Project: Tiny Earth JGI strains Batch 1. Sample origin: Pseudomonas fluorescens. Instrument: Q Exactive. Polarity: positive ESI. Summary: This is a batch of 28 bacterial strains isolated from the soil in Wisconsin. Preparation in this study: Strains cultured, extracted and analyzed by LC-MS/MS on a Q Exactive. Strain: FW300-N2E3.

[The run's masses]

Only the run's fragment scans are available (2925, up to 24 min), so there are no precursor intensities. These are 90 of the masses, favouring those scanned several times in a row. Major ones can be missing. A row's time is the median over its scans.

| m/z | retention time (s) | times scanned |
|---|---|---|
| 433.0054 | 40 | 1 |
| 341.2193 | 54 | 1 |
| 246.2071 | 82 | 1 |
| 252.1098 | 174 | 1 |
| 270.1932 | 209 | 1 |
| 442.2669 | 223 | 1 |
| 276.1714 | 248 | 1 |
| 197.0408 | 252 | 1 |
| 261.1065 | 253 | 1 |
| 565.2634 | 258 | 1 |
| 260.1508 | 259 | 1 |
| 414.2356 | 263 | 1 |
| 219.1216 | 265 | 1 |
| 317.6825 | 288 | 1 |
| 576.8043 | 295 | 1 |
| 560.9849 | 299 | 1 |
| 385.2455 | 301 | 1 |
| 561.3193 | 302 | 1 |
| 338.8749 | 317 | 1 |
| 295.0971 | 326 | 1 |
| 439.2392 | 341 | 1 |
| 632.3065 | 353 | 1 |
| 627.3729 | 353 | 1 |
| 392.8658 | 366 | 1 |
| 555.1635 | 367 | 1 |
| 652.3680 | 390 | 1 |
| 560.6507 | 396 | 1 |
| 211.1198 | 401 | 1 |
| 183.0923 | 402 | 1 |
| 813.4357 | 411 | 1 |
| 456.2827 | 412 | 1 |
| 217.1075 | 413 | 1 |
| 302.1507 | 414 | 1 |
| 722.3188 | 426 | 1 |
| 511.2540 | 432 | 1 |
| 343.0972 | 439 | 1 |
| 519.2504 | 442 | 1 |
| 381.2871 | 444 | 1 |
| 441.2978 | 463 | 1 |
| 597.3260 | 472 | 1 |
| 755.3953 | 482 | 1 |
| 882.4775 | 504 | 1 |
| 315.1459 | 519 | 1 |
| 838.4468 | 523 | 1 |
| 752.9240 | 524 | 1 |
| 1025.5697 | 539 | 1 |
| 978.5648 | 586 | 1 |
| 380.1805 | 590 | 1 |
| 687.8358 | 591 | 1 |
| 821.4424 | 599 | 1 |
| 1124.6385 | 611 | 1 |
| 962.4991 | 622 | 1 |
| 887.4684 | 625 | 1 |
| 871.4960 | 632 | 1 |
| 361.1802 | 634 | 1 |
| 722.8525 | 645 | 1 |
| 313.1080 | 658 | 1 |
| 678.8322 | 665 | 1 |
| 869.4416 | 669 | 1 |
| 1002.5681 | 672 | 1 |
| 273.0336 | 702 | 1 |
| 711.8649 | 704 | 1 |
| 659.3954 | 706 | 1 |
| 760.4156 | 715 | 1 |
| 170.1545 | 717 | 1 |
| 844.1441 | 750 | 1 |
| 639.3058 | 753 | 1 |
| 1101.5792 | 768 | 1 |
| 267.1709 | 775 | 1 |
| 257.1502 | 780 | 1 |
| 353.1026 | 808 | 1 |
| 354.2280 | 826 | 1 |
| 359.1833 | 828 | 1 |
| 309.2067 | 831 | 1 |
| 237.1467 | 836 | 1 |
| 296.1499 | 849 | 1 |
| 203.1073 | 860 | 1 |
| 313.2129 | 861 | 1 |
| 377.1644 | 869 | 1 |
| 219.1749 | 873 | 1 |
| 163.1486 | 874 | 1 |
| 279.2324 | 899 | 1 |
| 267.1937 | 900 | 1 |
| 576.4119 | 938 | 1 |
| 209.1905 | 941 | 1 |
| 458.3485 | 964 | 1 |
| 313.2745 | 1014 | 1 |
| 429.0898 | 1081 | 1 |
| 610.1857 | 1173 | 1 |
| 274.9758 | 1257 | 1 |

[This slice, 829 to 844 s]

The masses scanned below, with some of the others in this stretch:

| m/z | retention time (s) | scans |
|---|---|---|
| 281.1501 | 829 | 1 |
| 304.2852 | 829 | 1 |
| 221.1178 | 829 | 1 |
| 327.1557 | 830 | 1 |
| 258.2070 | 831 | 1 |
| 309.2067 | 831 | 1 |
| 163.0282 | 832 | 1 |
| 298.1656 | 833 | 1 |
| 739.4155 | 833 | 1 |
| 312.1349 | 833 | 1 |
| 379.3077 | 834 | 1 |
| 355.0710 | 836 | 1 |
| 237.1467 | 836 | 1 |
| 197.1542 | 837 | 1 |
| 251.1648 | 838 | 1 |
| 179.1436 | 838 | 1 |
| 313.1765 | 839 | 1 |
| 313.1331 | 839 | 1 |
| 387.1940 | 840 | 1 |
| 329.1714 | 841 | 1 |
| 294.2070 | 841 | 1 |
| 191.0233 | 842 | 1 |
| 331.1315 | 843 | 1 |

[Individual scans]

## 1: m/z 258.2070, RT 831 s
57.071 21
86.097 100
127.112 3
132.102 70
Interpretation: [M+H]+ of Leu-C8:0 (C14H27NO3); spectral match. CCCCCCCC(=O)NC(CC(C)C)C(=O)O Isomers are not excluded.
Annotated peaks:
- 57.071: C4H9+
- 86.097: C5H12N+
- 127.112: C8H15O+
- 132.102: C6H14NO2+

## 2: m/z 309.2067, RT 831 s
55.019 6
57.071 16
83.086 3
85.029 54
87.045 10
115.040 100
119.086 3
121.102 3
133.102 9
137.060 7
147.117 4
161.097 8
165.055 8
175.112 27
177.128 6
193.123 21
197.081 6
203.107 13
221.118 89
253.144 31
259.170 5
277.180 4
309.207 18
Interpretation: C18H29O4+; most likely C18H28O4 as [M+H]+. No structure assigned.
Annotated peaks:
- 55.019: C3H3O+
- 57.071: C4H9+
- 85.029: C4H5O2+
- 87.045: C4H7O2+
- 115.040: C5H7O3+
- 133.102: C10H13+
- 137.060: C8H9O2+
- 147.117: C11H15+
- 161.097: C11H13O+
- 165.055: C9H9O3+
- 175.112: C12H15O+
- 177.128: C12H17O+
- 193.123: C12H17O2+
- 197.081: C10H13O4+
- 221.118: C13H17O3+ loss of C5H12O
- 253.144: C14H21O4+ loss of C4H8
- 259.170: C17H23O2+
- 309.207: C18H29O4+ (precursor)

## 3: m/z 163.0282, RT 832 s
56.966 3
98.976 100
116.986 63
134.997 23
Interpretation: Likely inorganic or metal-containing ion.

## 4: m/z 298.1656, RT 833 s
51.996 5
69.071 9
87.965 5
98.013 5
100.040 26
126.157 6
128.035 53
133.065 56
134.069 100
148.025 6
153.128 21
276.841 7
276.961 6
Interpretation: Tentative composition C15H24NO5+. This ion alone may not settle the call.
Annotated peaks:
- 69.071: C5H9+
- 100.040: C4H6NO2+
- 128.035: C5H6NO3+
- 133.065: C9H9O+
- 148.025: C4H6NO5+
- 153.128: C10H17O+

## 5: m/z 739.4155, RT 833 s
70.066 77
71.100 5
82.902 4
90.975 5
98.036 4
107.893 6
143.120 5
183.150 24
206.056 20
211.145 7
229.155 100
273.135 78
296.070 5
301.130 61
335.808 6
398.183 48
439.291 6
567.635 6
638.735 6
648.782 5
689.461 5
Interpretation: C37H55N8O8+; most likely C37H54N8O8 as [M+H]+. No structure assigned.
Annotated peaks:
- 70.066: C4H8N+
- 98.036: C3H4N3O+
- 183.150: C10H19N2O+
- 206.056: C9H8N3O3+
- 211.145: C11H19N2O2+
- 229.155: C11H21N2O3+
- 273.135: C14H17N4O2+

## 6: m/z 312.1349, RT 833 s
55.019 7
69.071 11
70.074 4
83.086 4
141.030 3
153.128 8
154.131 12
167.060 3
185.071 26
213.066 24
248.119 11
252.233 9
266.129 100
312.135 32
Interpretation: C17H18N3O3+; most likely C17H17N3O3 as [M+H]+. No structure assigned.
Annotated peaks:
- 55.019: C3H3O+
- 69.071: C5H9+
- 185.071: C11H9N2O+
- 213.066: C12H9N2O2+ loss of C5H9NO
- 248.119: C16H14N3+ loss of CH2O2 + H2O
- 266.129: C16H16N3O+ loss of CH2O2
- 312.135: C17H18N3O3+ (precursor)
Structure candidates for C17H17N3O3 [M+H]+, most likely first:
- CC(C)C(NC(=O)c1cc2c(cn1)[nH]c1ccccc12)C(=O)O (0.31)
- CC(C)C(NC(=O)c1nccc2c1[nH]c1ccccc12)C(=O)O (in silico) (0.09)
- something else (0.60)

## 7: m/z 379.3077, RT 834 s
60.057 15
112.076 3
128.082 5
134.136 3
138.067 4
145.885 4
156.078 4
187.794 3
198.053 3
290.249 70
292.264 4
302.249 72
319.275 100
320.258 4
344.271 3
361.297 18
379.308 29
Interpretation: Composition C21H39N4O2+; not identified further.
Annotated peaks:
- 128.082: C5H10N3O+
- 138.067: C6H8N3O+
- 290.249: C19H32NO+ loss of C2H7N3O
- 292.264: C19H34NO+ loss of C2H5N3O
- 302.249: C20H32NO+ loss of CH7N3O
- 319.275: C20H35N2O+ loss of CH4N2O
- 361.297: C21H37N4O+ loss of H2O
- 379.308: C21H39N4O2+ (precursor)

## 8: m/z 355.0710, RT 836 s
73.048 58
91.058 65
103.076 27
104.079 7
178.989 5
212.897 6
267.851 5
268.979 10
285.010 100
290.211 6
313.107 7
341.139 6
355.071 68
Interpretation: Likely siloxane background ion.

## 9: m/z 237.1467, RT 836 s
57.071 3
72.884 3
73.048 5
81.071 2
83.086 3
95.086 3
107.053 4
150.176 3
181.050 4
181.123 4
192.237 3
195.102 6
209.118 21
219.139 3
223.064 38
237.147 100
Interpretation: Likely siloxane background ion. This scan alone may not settle the call.

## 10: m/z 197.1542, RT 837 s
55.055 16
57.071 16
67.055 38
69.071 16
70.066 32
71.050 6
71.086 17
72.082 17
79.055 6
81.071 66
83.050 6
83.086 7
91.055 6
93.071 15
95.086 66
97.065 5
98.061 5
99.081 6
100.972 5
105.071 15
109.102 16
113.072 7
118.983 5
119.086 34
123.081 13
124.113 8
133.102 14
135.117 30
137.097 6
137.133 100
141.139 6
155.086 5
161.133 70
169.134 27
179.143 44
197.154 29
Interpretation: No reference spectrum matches. No formula scored well. Mass differences fit H2O to 179.143, 2 H2O to 161.133, C2H4O2 to 137.133. Fragments with one fitting formula: 169.134 C9H17N2O+, 141.139 C8H17N2+, 137.133 C10H17+, 137.097 C9H13O+, 135.117 C10H15+, 124.113 C8H14N+, 123.081 C8H11O+, 109.102 C8H13+, 99.081 C6H11O+, 97.065 C6H9O+, 95.086 C7H11+, 93.071 C7H9+, 83.086 C6H11+, 83.050 C5H7O+.

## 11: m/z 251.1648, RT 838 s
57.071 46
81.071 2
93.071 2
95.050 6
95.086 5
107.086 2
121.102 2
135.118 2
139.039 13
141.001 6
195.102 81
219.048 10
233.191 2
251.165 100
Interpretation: Tentatively 3,5-Di-Tert-Butyl-4-Hydroxybenzoic Acid, CC(C)(C)c1cc(C(=O)O)cc(C(C)(C)C)c1O (C15H22O3, [M+H]+).
Annotated peaks:
- 57.071: C4H9+
- 95.050: C6H7O+
- 95.086: C7H11+
- 139.039: C7H7O3+
- 195.102: C11H15O3+ loss of C4H8
- 251.165: C15H23O3+ (precursor)
Structure candidates for C15H22O3 [M+H]+, most likely first:
- 3,5-Di-Tert-Butyl-4-Hydroxybenzoic Acid, CC(C)(C)c1cc(C(=O)O)cc(C(C)(C)C)c1O (0.69)
- something else (0.31)

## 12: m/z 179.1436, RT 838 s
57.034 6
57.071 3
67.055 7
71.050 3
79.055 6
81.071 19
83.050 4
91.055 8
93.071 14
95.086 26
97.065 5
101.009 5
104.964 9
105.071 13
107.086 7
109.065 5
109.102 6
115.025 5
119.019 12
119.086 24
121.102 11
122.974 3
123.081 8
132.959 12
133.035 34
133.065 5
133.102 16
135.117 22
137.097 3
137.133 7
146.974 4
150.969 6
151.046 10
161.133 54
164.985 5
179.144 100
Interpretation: Composition C12H19O+; not identified further.
Annotated peaks:
- 57.034: C3H5O+
- 57.071: C4H9+
- 67.055: C5H7+
- 71.050: C4H7O+
- 79.055: C6H7+
- 81.071: C6H9+ loss of C6H10O
- 83.050: C5H7O+ loss of C7H12
- 91.055: C7H7+ loss of C5H12O
- 93.071: C7H9+ loss of C5H10O
- 95.086: C7H11+ loss of C5H8O
- 97.065: C6H9O+ loss of C6H10
- 105.071: C8H9+ loss of C4H10O
- 107.086: C8H11+ loss of C4H8O
- 109.065: C7H9O+ loss of C5H10
- 109.102: C8H13+ loss of C4H6O
- 119.086: C9H11+ loss of C3H8O
- 121.102: C9H13+ loss of C3H6O
- 123.081: C8H11O+ loss of C4H8
- 133.102: C10H13+ loss of C2H6O
- 135.117: C10H15+ loss of C2H4O
- 137.097: C9H13O+ loss of C3H6
- 137.133: C10H17+ loss of C2H2O
- 161.133: C12H17+ loss of H2O
- 179.144: C12H19O+ (precursor)

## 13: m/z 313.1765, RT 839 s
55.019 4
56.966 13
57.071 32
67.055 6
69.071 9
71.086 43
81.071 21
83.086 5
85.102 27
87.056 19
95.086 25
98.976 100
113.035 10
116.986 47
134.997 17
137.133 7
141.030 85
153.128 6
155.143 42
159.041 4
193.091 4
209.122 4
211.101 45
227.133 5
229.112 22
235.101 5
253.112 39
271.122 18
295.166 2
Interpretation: C15H25N2O5+; most likely C15H24N2O5 as [M+H]+. No structure assigned.
Annotated peaks:
- 57.071: C4H9+
- 67.055: C5H7+
- 69.071: C5H9+
- 71.086: C5H11+
- 81.071: C6H9+
- 83.086: C6H11+
- 85.102: C6H13+
- 87.056: C3H7N2O+
- 95.086: C7H11+
- 113.035: C4H5N2O2+
- 137.133: C10H17+
- 141.030: C5H5N2O3+
- 153.128: C10H17O+
- 155.143: C10H19O+
- 159.041: C5H7N2O4+

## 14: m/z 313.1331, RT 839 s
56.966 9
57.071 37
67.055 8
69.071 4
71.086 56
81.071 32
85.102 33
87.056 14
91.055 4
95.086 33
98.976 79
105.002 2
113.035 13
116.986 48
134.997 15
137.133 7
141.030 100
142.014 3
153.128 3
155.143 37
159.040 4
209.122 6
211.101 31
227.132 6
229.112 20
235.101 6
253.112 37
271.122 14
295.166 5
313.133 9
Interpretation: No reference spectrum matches. No formula scored well. Mass differences fit C2H2O to 271.122, C2H4O2 to 253.112. Fragments with one fitting formula: 155.143 C10H19O+, 141.030 C5H5N2O3+, 137.133 C10H17+, 113.035 C4H5N2O2+, 95.086 C7H11+, 87.056 C3H7N2O+, 85.102 C6H13+, 81.071 C6H9+.

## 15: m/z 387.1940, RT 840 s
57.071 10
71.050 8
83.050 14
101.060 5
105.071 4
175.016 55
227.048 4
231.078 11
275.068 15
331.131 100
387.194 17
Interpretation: Tentative composition C21H27N2O5+.

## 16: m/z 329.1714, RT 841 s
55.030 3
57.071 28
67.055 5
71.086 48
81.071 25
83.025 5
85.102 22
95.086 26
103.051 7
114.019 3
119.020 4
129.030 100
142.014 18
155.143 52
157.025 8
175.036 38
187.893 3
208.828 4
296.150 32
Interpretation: Tentative composition C15H25N2O6+.
Annotated peaks:
- 57.071: C4H9+
- 67.055: C5H7+
- 71.086: C5H11+
- 81.071: C6H9+
- 83.025: C3H3N2O+
- 85.102: C6H13+
- 95.086: C7H11+
- 103.051: C3H7N2O2+
- 129.030: C4H5N2O3+
- 142.014: C5H4NO4+
- 155.143: C10H19O+
- 157.025: C5H5N2O4+
- 175.036: C5H7N2O5+

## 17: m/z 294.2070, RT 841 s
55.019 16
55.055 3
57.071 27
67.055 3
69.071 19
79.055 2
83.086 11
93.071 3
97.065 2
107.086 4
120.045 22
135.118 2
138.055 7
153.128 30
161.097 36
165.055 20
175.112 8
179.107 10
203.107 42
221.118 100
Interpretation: Composition C17H28NO3+; not identified further.
Annotated peaks:
- 55.019: C3H3O+
- 57.071: C4H9+
- 69.071: C5H9+
- 83.086: C6H11+
- 120.045: C7H6NO+
- 138.055: C7H8NO2+
- 153.128: C10H17O+
- 161.097: C11H13O+
- 165.055: C9H9O3+
- 175.112: C12H15O+
- 179.107: C11H15O2+
- 221.118: C13H17O3+ loss of C4H11N

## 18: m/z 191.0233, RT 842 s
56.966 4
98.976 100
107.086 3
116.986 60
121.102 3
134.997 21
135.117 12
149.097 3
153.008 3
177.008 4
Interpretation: Reads as calcium adduct ion (CaC5H11O5+). This scan alone may not settle the call.

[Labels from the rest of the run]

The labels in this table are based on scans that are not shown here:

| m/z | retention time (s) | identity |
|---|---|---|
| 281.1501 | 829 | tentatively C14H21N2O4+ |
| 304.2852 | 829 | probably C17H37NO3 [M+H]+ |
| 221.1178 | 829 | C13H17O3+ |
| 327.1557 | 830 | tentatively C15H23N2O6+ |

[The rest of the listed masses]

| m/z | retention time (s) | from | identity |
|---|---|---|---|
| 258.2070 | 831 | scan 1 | putatively Leu-C8:0 or an isomer, C14H27NO3 [M+H]+ |
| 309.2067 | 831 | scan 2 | probably C18H28O4 [M+H]+ |
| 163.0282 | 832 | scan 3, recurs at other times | probably an inorganic or metal-containing ion (perhaps background, or a peak's tail) |
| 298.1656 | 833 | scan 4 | tentatively C15H24NO5+ |
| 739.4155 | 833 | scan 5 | probably C37H54N8O8 [M+H]+ |
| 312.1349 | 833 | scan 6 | probably C17H17N3O3 [M+H]+ |
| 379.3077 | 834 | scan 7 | C21H39N4O2+ |
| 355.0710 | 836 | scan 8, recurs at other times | probably a siloxane background ion (perhaps background, or a peak's tail) |
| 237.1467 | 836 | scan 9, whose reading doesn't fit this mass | unassigned |
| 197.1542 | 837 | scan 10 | unassigned |
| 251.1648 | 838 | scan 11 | tentatively 3,5-Di-Tert-Butyl-4-Hydroxybenzoic Acid, C15H22O3 [M+H]+, usually a lab contaminant |
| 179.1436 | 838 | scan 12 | C12H19O+ |
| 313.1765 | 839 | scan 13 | probably C15H24N2O5 [M+H]+ |
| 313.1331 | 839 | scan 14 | unassigned |
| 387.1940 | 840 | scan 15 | tentatively C21H27N2O5+ |
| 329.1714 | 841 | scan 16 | tentatively C15H25N2O6+ |
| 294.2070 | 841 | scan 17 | C17H28NO3+ |
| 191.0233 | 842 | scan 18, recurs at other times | probably a calcium adduct ion (perhaps background, or a peak's tail) |
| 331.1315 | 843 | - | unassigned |